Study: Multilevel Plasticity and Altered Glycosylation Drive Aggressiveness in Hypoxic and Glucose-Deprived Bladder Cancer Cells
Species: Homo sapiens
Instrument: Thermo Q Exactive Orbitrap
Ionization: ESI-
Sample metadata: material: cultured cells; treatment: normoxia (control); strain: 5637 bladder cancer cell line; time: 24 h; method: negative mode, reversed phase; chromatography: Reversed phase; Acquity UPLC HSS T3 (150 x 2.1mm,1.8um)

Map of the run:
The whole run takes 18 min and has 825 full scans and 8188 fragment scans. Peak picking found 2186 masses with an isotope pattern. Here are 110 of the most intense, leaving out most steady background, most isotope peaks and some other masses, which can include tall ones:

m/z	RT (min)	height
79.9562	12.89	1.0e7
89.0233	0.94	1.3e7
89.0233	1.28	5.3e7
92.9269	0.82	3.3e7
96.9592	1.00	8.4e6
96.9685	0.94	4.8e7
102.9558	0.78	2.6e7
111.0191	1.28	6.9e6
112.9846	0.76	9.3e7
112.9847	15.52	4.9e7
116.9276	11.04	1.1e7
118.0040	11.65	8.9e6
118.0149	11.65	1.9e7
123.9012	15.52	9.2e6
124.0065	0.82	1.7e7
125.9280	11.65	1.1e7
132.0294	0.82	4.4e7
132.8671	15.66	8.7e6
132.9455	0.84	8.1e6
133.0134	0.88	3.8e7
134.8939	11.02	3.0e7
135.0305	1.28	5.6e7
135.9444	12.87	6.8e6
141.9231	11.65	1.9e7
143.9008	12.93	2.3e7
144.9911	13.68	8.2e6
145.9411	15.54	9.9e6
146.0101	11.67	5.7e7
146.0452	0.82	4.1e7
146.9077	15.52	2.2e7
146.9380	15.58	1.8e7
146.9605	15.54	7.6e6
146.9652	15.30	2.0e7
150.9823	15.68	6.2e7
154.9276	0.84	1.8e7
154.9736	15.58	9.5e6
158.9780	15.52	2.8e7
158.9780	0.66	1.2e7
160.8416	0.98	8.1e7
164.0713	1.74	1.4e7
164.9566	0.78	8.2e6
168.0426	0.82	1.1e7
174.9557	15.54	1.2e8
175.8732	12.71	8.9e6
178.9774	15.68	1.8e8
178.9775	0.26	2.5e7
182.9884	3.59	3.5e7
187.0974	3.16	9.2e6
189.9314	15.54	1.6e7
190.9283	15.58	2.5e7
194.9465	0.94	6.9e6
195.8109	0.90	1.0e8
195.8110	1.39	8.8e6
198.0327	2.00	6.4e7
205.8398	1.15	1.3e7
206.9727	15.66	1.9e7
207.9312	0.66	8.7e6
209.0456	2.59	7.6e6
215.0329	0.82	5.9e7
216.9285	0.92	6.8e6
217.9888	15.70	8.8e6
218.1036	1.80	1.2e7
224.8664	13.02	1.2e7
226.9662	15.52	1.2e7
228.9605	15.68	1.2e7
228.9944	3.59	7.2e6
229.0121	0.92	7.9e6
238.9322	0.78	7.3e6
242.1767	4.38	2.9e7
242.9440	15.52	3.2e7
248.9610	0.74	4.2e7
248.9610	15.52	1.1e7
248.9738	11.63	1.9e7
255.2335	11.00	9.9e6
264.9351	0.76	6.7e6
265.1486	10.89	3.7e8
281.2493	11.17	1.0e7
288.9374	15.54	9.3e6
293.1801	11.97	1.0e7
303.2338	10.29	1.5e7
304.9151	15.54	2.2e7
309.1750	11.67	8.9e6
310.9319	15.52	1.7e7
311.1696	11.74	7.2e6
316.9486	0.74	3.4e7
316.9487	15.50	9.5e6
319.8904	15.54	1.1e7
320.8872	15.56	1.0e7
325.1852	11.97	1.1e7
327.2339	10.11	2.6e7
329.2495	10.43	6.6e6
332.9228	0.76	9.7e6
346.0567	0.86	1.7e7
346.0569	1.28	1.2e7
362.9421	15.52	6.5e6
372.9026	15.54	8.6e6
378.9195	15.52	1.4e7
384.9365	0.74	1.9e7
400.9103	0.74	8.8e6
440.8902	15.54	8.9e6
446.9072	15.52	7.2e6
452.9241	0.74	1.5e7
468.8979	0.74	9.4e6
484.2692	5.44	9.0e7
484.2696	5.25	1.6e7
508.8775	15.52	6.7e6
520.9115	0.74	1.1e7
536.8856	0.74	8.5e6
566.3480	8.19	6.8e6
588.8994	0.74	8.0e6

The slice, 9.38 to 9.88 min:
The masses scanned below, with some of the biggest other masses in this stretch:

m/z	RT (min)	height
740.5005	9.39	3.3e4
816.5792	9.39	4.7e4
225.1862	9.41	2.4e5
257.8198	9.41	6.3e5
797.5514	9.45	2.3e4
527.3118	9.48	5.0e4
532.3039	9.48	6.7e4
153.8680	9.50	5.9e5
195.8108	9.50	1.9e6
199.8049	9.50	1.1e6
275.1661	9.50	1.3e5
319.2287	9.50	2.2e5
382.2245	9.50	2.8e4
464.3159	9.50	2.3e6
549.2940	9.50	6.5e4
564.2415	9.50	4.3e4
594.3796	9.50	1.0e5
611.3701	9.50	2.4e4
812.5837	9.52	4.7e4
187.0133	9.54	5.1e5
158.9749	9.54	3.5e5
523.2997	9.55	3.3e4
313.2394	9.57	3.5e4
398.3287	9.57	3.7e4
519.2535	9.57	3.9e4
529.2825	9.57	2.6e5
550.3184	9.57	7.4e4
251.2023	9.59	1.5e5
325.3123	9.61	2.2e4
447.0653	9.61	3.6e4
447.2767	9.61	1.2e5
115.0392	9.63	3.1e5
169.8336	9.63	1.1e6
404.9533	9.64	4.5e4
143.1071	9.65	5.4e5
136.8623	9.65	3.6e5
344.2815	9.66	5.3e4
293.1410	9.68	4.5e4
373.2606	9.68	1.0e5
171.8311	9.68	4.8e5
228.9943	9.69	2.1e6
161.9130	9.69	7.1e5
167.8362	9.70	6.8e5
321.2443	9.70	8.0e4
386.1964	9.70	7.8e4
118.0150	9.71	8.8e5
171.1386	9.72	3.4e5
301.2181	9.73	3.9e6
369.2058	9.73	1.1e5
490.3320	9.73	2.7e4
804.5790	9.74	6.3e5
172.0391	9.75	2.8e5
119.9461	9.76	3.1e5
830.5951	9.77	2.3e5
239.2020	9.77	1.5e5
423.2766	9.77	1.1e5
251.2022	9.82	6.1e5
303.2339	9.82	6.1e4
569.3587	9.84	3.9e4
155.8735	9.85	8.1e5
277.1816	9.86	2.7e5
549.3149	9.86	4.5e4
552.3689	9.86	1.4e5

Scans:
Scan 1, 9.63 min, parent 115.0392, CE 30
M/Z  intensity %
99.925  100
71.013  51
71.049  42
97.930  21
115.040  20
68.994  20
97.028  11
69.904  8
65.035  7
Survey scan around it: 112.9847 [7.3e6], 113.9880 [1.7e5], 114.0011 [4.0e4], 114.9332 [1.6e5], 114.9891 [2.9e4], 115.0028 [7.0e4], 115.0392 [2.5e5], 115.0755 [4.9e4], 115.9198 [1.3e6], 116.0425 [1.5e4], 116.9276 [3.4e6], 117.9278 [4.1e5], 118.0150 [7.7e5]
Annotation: Mass differences fit CO2 to 71.049. No confident formula. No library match. The spectrum may be mixed.

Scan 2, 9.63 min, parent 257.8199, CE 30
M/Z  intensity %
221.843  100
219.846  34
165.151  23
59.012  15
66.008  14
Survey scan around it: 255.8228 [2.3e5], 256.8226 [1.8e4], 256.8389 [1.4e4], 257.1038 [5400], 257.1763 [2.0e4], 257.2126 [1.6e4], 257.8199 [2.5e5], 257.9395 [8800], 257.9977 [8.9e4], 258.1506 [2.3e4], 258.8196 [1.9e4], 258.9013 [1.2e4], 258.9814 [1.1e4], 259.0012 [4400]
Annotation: Likely inorganic or metal-containing ion.

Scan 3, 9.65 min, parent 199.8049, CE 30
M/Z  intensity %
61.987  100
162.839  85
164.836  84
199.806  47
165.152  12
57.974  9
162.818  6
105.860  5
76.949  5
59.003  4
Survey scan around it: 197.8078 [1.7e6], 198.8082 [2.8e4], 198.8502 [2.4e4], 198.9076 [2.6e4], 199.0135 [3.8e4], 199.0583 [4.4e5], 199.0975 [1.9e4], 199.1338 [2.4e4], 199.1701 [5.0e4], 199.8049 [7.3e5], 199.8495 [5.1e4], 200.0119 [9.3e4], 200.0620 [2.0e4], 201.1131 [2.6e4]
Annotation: Likely inorganic or metal-containing ion. The spectrum may be mixed.

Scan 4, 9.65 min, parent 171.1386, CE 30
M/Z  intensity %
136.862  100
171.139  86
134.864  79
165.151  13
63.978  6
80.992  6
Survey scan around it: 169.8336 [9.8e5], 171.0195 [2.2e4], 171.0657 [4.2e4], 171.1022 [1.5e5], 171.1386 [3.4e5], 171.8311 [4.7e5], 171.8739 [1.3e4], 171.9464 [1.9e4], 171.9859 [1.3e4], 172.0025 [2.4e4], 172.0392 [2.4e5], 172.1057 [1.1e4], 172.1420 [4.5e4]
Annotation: Tentative composition C10H19O2-. This scan alone may not settle the call. Some main peaks are unassigned, so the spectrum may be mixed. The spectrum may be mixed.

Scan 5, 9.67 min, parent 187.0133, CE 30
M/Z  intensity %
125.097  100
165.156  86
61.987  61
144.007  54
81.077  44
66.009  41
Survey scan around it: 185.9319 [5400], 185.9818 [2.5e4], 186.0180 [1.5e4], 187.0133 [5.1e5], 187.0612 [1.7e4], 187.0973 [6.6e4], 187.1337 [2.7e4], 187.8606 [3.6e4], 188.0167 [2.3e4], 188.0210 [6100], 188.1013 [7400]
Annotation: Likely inorganic or metal-containing ion. This scan alone may not settle the call.

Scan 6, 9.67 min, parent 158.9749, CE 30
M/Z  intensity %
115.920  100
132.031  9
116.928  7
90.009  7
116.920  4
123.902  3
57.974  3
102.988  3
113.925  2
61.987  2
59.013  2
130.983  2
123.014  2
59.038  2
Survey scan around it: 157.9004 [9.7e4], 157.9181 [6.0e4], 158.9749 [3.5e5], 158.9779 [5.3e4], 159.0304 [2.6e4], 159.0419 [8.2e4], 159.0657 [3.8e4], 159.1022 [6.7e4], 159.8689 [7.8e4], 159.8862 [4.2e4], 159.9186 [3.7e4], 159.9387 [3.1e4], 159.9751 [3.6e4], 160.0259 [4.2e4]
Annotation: Likely inorganic or metal-containing ion. The spectrum may be mixed.

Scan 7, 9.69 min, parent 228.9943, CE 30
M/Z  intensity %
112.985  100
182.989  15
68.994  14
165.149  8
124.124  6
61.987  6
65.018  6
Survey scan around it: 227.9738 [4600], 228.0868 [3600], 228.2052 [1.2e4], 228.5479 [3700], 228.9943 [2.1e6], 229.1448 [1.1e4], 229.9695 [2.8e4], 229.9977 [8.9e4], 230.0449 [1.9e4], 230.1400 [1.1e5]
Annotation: The ion is C4H3F6O4-. This ion alone may not settle the call.

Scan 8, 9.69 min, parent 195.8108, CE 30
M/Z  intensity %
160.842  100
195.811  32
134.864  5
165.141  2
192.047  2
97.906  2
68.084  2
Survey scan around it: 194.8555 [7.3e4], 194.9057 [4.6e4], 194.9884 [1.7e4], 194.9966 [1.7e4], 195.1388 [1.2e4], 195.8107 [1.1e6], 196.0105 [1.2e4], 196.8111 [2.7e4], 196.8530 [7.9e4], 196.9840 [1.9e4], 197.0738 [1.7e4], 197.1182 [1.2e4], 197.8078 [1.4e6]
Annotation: Likely inorganic or metal-containing ion.

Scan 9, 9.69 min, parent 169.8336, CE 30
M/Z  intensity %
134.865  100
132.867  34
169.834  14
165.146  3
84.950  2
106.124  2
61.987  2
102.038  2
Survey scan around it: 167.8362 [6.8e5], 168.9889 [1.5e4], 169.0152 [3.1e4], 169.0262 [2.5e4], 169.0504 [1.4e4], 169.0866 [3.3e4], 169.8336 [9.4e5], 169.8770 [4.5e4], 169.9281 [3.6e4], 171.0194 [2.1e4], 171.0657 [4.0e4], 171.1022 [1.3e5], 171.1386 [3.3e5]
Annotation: Likely inorganic or metal-containing ion. This scan alone may not settle the call.

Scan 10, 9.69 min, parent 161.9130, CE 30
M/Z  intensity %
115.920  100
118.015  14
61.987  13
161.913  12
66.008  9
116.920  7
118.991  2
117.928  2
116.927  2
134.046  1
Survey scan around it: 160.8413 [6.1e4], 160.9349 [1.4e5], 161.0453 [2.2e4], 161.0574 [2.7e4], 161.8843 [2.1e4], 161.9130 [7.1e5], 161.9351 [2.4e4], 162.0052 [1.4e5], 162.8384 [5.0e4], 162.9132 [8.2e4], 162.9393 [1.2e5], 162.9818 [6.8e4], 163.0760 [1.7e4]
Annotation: Likely inorganic or metal-containing ion.

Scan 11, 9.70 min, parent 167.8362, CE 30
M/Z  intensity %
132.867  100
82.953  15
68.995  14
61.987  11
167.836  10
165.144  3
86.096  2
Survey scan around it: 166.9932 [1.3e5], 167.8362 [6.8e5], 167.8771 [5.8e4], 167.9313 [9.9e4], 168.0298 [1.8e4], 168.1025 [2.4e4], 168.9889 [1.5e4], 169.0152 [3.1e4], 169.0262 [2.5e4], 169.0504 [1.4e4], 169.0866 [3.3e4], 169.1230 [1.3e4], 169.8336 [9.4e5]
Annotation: Likely inorganic or metal-containing ion.

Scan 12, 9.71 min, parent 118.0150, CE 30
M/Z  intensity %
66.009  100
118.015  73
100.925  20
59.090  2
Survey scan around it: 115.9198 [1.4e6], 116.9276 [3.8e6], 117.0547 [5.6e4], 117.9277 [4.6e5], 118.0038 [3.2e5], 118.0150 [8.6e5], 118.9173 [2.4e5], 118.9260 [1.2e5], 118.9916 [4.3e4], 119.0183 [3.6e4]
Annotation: The ion is C3H4NO4-. This scan alone may not settle the call. The spectrum may be mixed.

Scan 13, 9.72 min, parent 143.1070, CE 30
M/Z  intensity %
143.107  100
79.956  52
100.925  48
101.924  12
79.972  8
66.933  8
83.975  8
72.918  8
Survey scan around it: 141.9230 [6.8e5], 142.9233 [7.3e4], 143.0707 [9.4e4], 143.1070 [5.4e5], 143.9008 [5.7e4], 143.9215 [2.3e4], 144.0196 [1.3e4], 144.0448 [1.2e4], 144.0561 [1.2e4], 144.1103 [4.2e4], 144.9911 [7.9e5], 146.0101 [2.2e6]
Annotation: Likely inorganic or metal-containing ion.

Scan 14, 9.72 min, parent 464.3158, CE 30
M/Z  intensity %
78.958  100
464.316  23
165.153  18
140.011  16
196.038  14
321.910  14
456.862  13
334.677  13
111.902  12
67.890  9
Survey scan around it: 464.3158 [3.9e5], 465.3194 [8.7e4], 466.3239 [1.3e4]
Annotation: Tentative composition C23H47NO6P-. This scan alone may not settle the call.

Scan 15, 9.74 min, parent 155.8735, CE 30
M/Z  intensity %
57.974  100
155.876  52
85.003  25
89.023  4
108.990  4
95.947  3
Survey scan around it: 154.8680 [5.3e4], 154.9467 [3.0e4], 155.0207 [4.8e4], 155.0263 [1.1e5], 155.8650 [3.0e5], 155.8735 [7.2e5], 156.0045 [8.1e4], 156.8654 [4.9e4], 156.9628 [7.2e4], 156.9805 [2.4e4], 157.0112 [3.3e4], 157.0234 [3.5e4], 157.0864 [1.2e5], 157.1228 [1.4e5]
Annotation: Likely inorganic or metal-containing ion. This scan alone may not settle the call.

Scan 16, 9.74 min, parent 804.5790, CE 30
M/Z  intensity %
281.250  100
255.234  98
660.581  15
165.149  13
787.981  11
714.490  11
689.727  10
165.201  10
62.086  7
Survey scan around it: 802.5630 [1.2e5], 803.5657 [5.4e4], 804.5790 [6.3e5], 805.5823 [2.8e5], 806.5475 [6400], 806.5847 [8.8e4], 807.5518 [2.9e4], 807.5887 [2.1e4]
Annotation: Tentatively the lipid PC 34:1 (C42H82NO8P, [M+HCOO]-).
Annotated peaks: 714.490 = C39H71O9P-•; 660.581 = C38H78NO7-; 281.250 = C18H33O2-; 255.234 = C16H31O2-

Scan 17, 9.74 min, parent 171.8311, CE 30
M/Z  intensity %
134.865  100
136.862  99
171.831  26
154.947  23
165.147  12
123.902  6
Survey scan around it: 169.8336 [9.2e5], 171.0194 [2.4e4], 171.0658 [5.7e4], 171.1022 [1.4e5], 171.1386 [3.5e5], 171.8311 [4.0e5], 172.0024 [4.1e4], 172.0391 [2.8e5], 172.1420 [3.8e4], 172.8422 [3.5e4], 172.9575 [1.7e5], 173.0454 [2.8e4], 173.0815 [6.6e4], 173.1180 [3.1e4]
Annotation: Likely inorganic or metal-containing ion. This scan alone may not settle the call. The spectrum may be mixed.

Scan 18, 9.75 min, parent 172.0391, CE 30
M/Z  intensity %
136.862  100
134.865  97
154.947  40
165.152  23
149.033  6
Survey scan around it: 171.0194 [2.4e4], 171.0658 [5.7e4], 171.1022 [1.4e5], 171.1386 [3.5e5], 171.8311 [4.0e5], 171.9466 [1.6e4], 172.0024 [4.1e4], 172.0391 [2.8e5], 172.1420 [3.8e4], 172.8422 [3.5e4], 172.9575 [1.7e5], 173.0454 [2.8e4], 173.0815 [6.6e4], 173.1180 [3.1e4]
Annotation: Likely inorganic or metal-containing ion. The spectrum may be mixed.

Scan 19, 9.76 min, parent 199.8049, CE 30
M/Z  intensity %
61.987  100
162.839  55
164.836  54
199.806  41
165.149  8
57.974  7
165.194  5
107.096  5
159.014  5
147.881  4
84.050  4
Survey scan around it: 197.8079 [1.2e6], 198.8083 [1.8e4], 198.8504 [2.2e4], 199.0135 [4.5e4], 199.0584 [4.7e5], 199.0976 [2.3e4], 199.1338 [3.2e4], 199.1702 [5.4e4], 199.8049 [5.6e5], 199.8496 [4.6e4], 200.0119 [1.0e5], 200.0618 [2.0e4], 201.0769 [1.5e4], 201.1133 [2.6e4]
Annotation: Likely inorganic or metal-containing ion. The spectrum may be mixed.

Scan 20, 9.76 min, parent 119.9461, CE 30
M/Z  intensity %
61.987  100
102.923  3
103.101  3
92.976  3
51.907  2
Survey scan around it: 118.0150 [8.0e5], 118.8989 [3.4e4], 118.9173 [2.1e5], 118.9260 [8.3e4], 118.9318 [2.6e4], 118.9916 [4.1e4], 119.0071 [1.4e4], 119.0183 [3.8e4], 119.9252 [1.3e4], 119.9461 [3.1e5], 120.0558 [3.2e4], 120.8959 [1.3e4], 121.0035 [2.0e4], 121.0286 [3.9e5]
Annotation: Likely inorganic or metal-containing ion.

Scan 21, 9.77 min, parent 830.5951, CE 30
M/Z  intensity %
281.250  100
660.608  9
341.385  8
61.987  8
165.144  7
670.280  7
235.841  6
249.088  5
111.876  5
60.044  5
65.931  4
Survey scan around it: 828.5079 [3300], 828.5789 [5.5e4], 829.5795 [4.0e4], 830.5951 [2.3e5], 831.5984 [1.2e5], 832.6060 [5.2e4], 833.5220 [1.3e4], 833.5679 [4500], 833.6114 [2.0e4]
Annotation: Probably PC 36:2, C44H84NO8P, as [M+HCOO]-. This scan alone may not settle the call.
Annotated peaks: 281.250 = C18H33O2-

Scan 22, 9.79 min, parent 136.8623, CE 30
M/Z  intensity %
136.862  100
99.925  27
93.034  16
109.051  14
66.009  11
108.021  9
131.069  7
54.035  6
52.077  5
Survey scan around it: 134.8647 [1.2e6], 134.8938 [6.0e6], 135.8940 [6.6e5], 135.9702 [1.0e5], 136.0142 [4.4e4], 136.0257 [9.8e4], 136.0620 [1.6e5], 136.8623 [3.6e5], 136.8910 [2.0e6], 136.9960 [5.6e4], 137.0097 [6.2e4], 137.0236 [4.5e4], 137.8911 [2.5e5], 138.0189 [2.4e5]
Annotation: No confident formula. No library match. The spectrum may be mixed.

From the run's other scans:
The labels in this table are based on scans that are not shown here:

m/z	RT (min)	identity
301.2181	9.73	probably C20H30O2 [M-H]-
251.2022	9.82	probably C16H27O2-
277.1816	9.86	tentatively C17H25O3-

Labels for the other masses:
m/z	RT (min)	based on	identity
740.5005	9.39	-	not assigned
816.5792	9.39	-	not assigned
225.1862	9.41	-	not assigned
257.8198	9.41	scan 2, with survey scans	probably an isotope peak of 255.8228
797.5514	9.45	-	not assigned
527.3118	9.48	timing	probably [M+NO3]- of the molecule that gives 464.3159 (tentatively C23H48NO6P)
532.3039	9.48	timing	probably [M-H+HCOONa]- of the molecule that gives 464.3159 (tentatively C23H48NO6P)
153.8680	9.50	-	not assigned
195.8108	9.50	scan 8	probably an inorganic or metal-containing ion
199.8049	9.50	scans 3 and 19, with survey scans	probably an isotope peak of 197.8078
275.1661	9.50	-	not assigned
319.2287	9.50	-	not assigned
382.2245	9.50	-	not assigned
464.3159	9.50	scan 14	tentatively C23H47NO6P-, which with 527.3118 and 532.3039 fits [M-H]- of C23H48NO6P
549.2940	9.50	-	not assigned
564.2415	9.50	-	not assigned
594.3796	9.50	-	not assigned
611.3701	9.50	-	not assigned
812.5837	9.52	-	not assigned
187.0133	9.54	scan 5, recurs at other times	probably an inorganic or metal-containing ion (perhaps background, or a peak's tail)
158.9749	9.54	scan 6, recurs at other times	probably an inorganic or metal-containing ion (perhaps background, or a peak's tail)
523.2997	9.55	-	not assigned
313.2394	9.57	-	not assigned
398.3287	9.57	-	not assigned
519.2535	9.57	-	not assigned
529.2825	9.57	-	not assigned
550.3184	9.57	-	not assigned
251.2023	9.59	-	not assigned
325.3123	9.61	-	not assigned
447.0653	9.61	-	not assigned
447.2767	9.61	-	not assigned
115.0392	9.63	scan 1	not assigned
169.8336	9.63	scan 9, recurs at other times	probably an inorganic or metal-containing ion (perhaps background, or a peak's tail)
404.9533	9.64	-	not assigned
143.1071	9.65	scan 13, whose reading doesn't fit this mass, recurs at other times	not assigned (perhaps background, or a peak's tail)
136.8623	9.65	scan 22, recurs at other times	not assigned (perhaps background, or a peak's tail)
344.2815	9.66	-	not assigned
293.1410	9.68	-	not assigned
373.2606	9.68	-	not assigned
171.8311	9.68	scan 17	probably an inorganic or metal-containing ion
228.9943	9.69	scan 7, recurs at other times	probably C4H3F6O4- (perhaps background, or a peak's tail)
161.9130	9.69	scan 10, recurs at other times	probably an inorganic or metal-containing ion (perhaps background, or a peak's tail)
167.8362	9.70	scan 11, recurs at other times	probably an inorganic or metal-containing ion (perhaps background, or a peak's tail)
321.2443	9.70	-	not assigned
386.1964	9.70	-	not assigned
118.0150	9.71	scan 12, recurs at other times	probably C3H4NO4- (the spectrum may be mixed) (perhaps background, or a peak's tail)
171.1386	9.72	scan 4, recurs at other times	tentatively C10H19O2- (the spectrum may be mixed) (perhaps background, or a peak's tail)
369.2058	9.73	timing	probably [M-H+HCOONa]- of the molecule that gives 301.2181 (C20H30O2)
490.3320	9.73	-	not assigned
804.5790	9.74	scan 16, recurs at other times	tentatively PC 34:1, C42H82NO8P [M+HCOO]- (perhaps background, or a peak's tail)
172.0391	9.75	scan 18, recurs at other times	probably an inorganic or metal-containing ion (perhaps background, or a peak's tail)
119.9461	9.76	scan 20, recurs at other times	probably an inorganic or metal-containing ion (perhaps background, or a peak's tail)
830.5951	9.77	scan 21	likely PC 36:2, C44H84NO8P [M+HCOO]-
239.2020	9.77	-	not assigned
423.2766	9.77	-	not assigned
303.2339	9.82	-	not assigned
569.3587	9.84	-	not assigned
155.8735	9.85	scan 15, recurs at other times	probably an inorganic or metal-containing ion (perhaps background, or a peak's tail)
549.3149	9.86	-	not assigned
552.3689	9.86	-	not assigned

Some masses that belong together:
- At 9.50 min, 3 masses probably come from one molecule, C23H48NO6P: 464.3159 [M-H]-, 527.3118 [M+NO3]- and 532.3039 [M-H+HCOONa]-.
- At 9.73 min, 2 masses probably come from one molecule, C20H30O2: 301.2181 [M-H]- and 369.2058 [M-H+HCOONa]-.